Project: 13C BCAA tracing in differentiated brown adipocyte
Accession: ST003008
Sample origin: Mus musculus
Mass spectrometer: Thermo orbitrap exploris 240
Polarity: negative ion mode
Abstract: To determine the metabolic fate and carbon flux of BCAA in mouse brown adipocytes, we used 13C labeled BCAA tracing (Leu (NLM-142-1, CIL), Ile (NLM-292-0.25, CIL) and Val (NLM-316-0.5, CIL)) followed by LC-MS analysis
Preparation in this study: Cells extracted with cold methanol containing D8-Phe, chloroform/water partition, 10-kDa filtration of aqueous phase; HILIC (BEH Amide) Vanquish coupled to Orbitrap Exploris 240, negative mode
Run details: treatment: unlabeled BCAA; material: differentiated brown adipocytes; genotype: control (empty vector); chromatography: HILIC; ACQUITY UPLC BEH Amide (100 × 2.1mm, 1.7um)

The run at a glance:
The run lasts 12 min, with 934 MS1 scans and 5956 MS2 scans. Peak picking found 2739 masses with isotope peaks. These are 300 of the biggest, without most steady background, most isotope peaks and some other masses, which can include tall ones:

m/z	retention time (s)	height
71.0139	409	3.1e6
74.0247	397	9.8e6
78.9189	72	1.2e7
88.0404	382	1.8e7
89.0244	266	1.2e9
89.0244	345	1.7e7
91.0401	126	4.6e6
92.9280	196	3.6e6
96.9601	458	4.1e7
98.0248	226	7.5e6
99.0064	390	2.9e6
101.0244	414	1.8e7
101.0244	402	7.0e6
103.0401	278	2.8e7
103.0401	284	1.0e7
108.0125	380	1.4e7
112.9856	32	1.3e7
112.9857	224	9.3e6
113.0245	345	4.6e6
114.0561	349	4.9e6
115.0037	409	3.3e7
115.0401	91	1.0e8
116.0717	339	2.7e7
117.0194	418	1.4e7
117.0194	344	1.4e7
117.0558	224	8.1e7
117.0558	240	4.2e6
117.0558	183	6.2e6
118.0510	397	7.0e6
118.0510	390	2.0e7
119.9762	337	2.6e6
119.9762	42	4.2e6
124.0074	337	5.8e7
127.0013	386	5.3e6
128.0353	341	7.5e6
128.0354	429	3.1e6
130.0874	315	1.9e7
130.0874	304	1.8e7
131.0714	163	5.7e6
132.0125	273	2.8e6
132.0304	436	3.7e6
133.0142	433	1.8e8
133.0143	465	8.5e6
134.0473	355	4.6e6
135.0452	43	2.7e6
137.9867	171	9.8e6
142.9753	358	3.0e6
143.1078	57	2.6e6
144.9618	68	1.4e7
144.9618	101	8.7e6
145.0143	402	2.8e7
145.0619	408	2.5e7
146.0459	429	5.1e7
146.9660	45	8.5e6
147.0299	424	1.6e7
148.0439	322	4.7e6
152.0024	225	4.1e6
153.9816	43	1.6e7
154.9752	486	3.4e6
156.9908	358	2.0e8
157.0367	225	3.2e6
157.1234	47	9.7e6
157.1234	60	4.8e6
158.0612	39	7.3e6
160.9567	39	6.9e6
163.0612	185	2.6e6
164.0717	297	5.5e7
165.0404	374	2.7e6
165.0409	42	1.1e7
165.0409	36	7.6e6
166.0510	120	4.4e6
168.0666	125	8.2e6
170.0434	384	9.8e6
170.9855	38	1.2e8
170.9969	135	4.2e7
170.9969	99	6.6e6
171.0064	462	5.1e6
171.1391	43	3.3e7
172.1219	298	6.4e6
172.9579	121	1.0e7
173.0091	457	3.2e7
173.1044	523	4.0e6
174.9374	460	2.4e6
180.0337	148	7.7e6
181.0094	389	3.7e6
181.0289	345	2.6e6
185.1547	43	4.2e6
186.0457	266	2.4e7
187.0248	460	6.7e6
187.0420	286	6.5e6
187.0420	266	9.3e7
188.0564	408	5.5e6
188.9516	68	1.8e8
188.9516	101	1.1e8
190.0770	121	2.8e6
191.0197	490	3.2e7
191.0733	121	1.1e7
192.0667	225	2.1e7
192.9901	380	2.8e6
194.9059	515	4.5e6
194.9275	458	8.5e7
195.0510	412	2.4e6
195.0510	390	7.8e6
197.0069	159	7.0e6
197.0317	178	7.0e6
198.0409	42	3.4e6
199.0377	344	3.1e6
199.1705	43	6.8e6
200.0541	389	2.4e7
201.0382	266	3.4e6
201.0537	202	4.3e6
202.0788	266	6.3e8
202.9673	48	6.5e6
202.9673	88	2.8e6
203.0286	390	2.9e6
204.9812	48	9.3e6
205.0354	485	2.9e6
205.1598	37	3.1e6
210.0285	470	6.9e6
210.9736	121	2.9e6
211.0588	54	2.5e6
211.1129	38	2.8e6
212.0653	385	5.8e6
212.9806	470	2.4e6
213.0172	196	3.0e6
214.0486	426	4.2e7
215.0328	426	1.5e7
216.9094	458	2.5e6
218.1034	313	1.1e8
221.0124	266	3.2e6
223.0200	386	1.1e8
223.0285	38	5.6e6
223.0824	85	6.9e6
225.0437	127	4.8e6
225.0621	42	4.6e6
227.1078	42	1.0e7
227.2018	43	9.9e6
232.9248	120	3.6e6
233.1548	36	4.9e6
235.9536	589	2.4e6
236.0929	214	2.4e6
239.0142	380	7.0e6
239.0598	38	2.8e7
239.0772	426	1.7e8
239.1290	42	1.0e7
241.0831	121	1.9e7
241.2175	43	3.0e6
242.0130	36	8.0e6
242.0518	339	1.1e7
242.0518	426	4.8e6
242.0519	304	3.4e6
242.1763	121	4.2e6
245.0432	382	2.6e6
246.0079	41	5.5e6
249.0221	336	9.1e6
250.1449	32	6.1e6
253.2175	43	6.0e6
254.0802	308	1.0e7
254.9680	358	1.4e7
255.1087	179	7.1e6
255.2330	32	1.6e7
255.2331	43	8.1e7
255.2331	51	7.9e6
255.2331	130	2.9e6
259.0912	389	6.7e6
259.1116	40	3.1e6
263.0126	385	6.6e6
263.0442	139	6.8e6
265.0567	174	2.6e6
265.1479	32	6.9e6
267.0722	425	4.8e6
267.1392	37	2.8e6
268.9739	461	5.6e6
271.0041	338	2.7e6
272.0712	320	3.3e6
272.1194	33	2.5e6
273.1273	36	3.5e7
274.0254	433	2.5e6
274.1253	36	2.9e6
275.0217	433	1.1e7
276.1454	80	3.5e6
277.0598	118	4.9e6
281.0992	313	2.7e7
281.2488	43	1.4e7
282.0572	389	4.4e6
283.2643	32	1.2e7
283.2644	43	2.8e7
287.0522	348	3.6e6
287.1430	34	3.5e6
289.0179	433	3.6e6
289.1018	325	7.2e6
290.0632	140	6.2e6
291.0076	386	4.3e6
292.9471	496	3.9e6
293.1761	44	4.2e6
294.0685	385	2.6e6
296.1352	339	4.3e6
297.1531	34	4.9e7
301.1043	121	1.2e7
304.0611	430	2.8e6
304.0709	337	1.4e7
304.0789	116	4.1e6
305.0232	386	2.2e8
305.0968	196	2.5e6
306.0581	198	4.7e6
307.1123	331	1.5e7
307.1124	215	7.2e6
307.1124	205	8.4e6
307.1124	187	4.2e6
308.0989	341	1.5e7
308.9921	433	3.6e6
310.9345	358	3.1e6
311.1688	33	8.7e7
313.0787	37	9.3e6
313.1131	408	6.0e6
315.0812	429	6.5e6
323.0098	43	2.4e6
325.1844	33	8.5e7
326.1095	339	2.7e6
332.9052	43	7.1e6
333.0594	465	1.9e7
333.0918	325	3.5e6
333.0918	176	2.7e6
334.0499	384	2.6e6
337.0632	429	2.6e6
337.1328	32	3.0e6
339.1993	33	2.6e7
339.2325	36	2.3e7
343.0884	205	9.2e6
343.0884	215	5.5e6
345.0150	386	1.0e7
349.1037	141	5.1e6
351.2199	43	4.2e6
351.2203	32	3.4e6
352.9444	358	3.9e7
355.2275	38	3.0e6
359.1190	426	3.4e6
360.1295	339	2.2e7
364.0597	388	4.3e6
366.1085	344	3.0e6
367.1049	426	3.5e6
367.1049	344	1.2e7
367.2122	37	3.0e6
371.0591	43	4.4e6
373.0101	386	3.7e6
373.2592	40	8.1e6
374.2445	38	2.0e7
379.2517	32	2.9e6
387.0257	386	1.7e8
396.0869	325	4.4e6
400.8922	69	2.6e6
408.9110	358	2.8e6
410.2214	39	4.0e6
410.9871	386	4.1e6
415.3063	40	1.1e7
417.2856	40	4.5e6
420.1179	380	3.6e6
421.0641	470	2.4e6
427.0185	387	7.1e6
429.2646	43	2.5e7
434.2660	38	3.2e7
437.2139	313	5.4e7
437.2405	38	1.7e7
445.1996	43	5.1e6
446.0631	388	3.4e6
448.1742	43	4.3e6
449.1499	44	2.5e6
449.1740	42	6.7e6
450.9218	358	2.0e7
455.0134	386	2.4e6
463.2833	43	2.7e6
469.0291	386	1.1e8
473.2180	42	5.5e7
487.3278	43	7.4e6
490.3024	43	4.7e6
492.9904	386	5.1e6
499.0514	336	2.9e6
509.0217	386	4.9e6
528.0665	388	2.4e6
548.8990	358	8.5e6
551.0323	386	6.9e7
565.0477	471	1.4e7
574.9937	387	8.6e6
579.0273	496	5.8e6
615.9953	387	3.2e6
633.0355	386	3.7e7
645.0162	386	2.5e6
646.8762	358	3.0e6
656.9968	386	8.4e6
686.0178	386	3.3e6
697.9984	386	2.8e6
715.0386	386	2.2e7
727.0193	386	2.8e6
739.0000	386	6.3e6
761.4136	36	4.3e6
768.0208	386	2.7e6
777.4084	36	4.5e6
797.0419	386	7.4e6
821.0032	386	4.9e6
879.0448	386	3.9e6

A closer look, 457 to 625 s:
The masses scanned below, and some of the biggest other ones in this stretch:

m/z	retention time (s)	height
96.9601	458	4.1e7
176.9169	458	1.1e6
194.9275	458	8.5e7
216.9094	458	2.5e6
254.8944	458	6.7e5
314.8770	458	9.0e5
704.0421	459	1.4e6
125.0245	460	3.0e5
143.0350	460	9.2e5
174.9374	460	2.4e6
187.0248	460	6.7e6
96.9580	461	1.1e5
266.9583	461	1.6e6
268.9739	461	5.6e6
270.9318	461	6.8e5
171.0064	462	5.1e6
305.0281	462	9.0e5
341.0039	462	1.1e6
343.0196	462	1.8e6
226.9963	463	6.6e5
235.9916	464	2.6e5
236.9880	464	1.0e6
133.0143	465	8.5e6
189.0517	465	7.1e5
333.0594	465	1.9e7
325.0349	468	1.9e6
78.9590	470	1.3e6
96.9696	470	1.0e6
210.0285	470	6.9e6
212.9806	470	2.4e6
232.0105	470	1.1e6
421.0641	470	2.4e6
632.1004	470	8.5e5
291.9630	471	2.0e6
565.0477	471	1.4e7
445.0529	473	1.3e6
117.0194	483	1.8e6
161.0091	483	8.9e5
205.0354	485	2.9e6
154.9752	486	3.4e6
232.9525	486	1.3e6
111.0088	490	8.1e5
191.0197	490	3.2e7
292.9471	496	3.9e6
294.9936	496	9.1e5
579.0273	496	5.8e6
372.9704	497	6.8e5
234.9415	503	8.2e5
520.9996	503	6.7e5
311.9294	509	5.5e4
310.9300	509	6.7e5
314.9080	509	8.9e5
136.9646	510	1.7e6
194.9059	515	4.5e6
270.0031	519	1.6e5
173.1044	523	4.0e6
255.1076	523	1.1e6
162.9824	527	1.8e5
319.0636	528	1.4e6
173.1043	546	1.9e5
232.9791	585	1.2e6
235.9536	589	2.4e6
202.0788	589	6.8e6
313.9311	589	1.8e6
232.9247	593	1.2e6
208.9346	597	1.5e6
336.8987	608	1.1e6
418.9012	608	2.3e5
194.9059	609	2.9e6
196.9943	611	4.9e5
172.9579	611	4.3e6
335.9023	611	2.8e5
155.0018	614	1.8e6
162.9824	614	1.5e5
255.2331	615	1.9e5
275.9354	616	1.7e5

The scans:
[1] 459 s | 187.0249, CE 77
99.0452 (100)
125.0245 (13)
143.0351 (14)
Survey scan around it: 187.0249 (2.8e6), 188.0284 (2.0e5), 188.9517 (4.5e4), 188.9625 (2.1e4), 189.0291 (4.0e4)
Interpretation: Ion formula C7H7O6-; adduct and structure open. Confidence 1.00.
Fragment ions:
- 99.0452 C5H7O2-
- 125.0245 C6H5O3-
- 143.0351 C6H7O4-

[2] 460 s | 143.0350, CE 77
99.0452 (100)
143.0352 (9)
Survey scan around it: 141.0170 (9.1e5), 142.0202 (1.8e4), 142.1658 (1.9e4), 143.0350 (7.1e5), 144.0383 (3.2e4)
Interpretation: Appears at about the same time as scan 1, whose fragments include this mass, so it may be a piece broken off in the ion source. From this scan alone: Likely formula C6H8O4 ([M-H]-, ion C6H7O4-). Confidence 0.90.
Structure candidates for C6H8O4 [M-H]-, most likely first:
- 12% Dihydromuconic acid, O=C(O)CC=CCC(=O)O
- 10% 1,1-Cyclobutanedicarboxylic acid, O=C(O)C1(C(=O)O)CCC1
- 8% 3-Methylglutaconic acid, CC(=CC(=O)O)CC(=O)O
- 8% Lactide, CC1OC(=O)C(C)OC1=O
- 5% 2-methylideneglutaric acid, C=C(CCC(=O)O)C(=O)O
- 57% not listed
Fragment ions:
- 99.0452 C5H7O2-
- 143.0352 C6H7O4- (precursor)

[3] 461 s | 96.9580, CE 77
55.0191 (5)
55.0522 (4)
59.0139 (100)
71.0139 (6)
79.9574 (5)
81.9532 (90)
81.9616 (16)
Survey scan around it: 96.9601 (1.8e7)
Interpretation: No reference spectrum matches. Formula: undetermined.

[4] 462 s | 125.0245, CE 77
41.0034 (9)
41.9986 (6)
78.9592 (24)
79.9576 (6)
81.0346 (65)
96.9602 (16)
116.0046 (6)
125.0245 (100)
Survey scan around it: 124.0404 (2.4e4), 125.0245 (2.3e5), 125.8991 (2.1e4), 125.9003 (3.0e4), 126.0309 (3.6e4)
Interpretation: Elutes with scan 1, which has this ion among its fragments, so it may be a piece broken off in the ion source. From this scan alone: Likely formula C6H6O3 ([M-H]-, ion C6H5O3-). Confidence 0.99.
Structure candidates for C6H6O3 [M-H]-, most likely first:
- 19% 5-Methyl-2-furancarboxylic acid, Cc1ccc(C(=O)O)o1
- 5% 4-Hydroxy-6-methyl-2-pyrone, Cc1cc(O)cc(=O)o1
- 5% Cc1cc(=O)cc(O)o1
- 71% not listed
Fragment ions:
- 41.0034 C2HO-
- 81.0346 C5H5O-
- 125.0245 C6H5O3- (precursor)

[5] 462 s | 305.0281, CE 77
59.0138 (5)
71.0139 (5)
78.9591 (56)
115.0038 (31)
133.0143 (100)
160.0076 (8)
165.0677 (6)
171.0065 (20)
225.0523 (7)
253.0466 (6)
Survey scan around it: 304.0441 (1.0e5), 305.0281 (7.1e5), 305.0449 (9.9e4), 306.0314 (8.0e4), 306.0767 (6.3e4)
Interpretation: Ion formula probably C7H14O11P-. Confidence 0.50.
Fragment ions:
- 59.0138 C2H3O2-
- 71.0139 C3H3O2-
- 78.9591 O3P-
- 115.0038 C4H3O4-
- 133.0143 C4H5O5-
- 171.0065 C3H8O6P-

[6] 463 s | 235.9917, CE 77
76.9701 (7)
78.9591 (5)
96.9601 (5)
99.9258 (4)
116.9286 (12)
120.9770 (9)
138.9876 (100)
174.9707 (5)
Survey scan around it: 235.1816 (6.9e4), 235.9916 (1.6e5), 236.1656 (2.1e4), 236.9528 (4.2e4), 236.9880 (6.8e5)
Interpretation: Likely inorganic or metal-containing ion. Confidence 0.80.

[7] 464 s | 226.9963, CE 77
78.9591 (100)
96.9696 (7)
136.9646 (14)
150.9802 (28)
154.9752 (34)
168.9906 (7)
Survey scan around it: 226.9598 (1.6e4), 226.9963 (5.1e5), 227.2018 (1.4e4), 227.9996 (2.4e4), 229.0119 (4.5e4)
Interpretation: Likely formula C5H9O8P ([M-H]-, ion C5H8O8P-). Confidence 0.99.
Fragment ions:
- 78.9591 O3P-
- 96.9696 H2O4P-
- 136.9646 C2H2O5P-
- 150.9802 C3H4O5P-
- 154.9752 C2H4O6P-
- 168.9906 C3H6O6P-

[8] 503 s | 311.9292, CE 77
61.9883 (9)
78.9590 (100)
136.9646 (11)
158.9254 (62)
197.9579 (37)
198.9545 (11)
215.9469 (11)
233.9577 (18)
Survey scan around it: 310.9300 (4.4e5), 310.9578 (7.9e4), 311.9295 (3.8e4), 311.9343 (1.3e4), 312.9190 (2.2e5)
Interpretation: Likely inorganic or metal-containing ion. Confidence 0.65.

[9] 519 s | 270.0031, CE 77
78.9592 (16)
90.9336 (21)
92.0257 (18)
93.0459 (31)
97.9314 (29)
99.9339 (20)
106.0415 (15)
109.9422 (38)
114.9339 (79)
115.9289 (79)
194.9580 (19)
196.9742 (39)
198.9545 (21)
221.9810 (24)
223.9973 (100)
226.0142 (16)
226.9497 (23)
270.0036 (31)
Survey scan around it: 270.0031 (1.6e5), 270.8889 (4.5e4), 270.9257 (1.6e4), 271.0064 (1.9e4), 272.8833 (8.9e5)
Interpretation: Likely inorganic or metal-containing ion. Confidence 0.65.

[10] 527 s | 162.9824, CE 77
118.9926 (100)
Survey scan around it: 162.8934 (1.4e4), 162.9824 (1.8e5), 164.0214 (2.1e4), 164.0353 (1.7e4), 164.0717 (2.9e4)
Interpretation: [M-H]- of C3HF5O2, probably PFPrA, O=C(O)C(F)(F)C(F)(F)F. Confidence 0.81.
Structure candidates for C3HF5O2 [M-H]-, most likely first:
- 81% PFPrA, O=C(O)C(F)(F)C(F)(F)F
- 19% not listed
Fragment ions:
- 118.9926 C2F5-

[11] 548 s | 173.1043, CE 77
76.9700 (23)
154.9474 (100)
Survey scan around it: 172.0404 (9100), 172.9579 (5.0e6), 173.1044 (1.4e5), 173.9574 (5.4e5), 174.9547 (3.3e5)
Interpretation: Likely formula C6H14N4O2 ([M-H]-, ion C6H13N4O2-). Much of the strong signal is not assigned to this ion. The spectrum may be mixed.

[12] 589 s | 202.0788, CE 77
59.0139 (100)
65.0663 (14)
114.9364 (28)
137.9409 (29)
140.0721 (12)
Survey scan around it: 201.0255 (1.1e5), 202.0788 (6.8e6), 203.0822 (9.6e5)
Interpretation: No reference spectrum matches. Formula: undetermined. Fragments with one fitting formula: 140.0721 C7H10NO2-.

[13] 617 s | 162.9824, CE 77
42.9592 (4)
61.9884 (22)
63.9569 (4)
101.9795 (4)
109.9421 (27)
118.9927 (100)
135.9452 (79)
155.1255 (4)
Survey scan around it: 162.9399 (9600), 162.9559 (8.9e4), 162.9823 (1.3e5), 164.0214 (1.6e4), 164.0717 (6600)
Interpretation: Ion formula probably C3F5O2-. Much of the strong signal is not assigned to this ion.

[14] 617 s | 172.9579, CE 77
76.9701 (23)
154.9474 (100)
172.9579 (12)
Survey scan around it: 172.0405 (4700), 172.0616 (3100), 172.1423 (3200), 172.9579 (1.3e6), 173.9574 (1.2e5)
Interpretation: Likely inorganic or metal-containing ion. Confidence 0.80.

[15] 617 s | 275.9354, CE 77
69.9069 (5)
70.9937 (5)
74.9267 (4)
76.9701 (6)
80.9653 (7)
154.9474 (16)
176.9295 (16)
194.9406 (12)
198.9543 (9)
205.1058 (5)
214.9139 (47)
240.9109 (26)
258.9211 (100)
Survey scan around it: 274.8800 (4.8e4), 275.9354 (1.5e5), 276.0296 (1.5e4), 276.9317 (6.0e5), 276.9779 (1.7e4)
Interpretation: Likely inorganic or metal-containing ion. Confidence 0.80.

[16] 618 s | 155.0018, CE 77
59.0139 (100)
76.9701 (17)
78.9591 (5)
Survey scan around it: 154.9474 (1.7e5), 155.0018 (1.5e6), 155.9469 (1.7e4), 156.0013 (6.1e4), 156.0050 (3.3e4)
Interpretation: Likely inorganic or metal-containing ion. This scan alone may not settle the call. Confidence 0.78.

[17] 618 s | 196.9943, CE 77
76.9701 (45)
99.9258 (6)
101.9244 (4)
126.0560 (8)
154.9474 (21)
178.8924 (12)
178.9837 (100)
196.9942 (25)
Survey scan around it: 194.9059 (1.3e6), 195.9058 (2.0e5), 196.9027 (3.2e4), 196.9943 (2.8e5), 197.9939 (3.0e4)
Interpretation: Likely inorganic or metal-containing ion. Confidence 0.80.

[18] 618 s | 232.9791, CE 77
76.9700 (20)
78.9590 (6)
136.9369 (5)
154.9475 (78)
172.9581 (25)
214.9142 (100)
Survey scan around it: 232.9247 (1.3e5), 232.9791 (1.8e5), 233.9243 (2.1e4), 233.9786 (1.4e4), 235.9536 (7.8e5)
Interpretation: Likely inorganic or metal-containing ion. Confidence 0.80.

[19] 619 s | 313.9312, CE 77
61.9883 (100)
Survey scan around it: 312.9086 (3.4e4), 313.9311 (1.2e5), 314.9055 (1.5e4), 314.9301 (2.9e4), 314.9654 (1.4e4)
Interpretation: Likely inorganic or metal-containing ion. This scan alone may not settle the call. Confidence 0.78.

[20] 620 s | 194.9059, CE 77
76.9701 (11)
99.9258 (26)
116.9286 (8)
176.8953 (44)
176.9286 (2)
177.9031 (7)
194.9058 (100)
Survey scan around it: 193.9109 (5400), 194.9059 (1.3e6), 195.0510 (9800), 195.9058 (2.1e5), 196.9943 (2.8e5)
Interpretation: Likely inorganic or metal-containing ion. Confidence 0.80.

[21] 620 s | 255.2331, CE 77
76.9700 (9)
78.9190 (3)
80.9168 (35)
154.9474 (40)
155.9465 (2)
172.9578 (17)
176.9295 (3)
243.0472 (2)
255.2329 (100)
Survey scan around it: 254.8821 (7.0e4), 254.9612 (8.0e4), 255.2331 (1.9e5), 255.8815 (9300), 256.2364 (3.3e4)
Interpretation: Ion formula C16H31O2-; adduct and structure open.

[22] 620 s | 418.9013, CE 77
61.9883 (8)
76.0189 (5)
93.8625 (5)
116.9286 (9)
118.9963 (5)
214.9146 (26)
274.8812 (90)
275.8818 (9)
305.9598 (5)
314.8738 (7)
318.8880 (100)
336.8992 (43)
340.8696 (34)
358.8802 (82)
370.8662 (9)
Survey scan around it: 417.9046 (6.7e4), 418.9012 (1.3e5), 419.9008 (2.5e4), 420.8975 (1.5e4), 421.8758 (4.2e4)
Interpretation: Likely inorganic or metal-containing ion. Confidence 0.80.

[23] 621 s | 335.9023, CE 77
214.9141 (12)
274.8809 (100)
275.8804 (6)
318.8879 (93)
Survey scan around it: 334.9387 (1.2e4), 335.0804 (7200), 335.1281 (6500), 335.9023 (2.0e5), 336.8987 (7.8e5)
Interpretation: Likely inorganic or metal-containing ion. Confidence 0.80.

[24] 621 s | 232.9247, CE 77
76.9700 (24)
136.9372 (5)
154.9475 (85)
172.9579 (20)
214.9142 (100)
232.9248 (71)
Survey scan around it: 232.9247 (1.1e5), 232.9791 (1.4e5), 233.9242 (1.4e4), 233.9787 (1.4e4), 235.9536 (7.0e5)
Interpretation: Likely inorganic or metal-containing ion. Confidence 0.80. The spectrum may be mixed.

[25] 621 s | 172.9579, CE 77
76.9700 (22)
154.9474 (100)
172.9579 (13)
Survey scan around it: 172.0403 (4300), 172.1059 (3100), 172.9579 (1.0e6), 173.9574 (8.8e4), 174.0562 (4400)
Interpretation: Likely inorganic or metal-containing ion. Confidence 0.80.

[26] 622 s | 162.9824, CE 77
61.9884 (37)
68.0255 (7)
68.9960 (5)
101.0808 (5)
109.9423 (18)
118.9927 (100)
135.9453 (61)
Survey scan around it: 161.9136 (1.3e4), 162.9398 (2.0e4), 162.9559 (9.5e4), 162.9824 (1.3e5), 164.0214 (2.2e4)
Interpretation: Ion formula probably C3F5O2-. Much of the strong signal is not assigned to this ion. The spectrum may be mixed.

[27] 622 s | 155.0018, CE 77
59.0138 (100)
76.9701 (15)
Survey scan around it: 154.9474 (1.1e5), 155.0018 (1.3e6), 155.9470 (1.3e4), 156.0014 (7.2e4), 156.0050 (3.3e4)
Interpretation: Likely inorganic or metal-containing ion. This scan alone may not settle the call. Confidence 0.78.

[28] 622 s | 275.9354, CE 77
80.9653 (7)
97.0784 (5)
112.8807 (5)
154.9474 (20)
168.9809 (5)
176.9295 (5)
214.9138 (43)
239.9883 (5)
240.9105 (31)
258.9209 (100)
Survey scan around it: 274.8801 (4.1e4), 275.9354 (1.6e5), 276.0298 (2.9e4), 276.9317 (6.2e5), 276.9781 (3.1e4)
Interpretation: Likely inorganic or metal-containing ion. Confidence 0.80.

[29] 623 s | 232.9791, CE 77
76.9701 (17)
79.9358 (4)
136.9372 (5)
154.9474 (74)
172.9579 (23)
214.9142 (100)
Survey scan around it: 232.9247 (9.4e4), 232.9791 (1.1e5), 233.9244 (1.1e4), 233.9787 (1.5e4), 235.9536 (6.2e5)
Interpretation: Likely inorganic or metal-containing ion. Confidence 0.80.

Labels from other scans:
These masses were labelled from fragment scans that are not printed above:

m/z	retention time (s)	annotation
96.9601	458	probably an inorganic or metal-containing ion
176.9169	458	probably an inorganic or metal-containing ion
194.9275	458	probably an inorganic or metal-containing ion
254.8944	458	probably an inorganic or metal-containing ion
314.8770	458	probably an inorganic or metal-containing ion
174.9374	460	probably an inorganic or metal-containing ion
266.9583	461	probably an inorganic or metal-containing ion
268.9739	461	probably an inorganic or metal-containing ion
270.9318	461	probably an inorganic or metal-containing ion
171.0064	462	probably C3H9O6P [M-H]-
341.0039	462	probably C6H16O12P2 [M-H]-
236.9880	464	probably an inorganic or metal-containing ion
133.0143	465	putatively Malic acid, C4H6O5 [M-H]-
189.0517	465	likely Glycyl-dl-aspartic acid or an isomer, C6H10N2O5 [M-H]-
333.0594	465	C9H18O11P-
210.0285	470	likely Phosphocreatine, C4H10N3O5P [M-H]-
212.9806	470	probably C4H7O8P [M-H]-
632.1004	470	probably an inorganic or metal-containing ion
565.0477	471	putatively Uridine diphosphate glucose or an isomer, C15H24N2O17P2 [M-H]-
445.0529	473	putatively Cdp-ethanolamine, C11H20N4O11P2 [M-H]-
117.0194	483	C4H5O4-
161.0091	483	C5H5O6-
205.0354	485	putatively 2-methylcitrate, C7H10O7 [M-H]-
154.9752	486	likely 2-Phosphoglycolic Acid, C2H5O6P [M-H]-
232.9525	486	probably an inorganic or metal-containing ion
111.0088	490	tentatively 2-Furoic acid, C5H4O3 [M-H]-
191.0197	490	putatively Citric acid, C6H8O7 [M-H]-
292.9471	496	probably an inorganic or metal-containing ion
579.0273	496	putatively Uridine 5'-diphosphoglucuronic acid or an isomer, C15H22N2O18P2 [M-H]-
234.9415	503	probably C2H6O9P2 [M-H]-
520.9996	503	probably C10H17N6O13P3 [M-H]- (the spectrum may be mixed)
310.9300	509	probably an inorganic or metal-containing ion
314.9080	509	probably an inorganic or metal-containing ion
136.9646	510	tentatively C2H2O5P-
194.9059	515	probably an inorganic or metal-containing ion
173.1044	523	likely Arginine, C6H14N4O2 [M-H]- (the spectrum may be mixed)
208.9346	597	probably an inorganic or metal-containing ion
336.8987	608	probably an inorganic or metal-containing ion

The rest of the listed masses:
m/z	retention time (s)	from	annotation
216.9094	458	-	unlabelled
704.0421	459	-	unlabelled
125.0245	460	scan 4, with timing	C6H5O3-, probably an in-source fragment of the molecule that gives 187.0248 (C7H7O6-)
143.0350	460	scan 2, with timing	C6H7O4-, probably an in-source fragment of the molecule that gives 187.0248 (C7H7O6-)
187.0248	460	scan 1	C7H7O6-
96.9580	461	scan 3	unlabelled
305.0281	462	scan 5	tentatively C7H14O11P-
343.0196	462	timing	probably [2M-H]- of the molecule that gives 171.0064 (C3H9O6P)
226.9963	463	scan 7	probably C5H9O8P [M-H]-
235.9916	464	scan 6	probably an inorganic or metal-containing ion
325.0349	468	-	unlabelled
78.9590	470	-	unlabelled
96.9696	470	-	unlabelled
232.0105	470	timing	probably [M+Na-2H]- of the molecule that gives 210.0285 (likely Phosphocreatine)
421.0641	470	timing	probably [2M-H]- of the molecule that gives 210.0285 (likely Phosphocreatine)
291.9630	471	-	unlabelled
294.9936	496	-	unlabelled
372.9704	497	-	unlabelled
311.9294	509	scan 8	probably an inorganic or metal-containing ion
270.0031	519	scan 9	probably an inorganic or metal-containing ion
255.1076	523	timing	probably [M-H+CH3COONa]- of the molecule that gives 173.1044 (likely Arginine)
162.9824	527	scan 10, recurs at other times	likely PFPrA, C3HF5O2 [M-H]- (perhaps background, or a peak's tail)
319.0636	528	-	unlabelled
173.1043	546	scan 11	probably C6H14N4O2 [M-H]- (the spectrum may be mixed)
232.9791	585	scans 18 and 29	probably an inorganic or metal-containing ion
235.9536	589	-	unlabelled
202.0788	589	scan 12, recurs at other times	unlabelled (perhaps background, or a peak's tail)
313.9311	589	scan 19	probably an inorganic or metal-containing ion
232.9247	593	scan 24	probably an inorganic or metal-containing ion
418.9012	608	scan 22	probably an inorganic or metal-containing ion
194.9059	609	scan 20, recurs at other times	probably an inorganic or metal-containing ion (perhaps background, or a peak's tail)
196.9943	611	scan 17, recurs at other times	probably an inorganic or metal-containing ion (perhaps background, or a peak's tail)
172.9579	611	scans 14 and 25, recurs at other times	probably an inorganic or metal-containing ion (perhaps background, or a peak's tail)
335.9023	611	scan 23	probably an inorganic or metal-containing ion
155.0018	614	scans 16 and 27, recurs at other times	probably an inorganic or metal-containing ion (perhaps background, or a peak's tail)
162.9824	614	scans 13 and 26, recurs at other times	tentatively C3F5O2- (the spectrum may be mixed) (perhaps background, or a peak's tail)
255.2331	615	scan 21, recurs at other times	probably C16H31O2- (perhaps background, or a peak's tail)
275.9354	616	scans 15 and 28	probably an inorganic or metal-containing ion

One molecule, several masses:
- At 462 s, 2 masses probably come from one molecule, C3H9O6P: 171.0064 [M-H]- and 343.0196 [2M-H]-.
- At 470 s, 3 masses probably come from one molecule, likely Phosphocreatine (C4H10N3O5P): 210.0285 [M-H]-, 232.0105 [M+Na-2H]- and 421.0641 [2M-H]-.
- At 523 s, 2 masses probably come from one molecule, likely Arginine (C6H14N4O2): 173.1044 [M-H]- and 255.1076 [M-H+CH3COONa]-.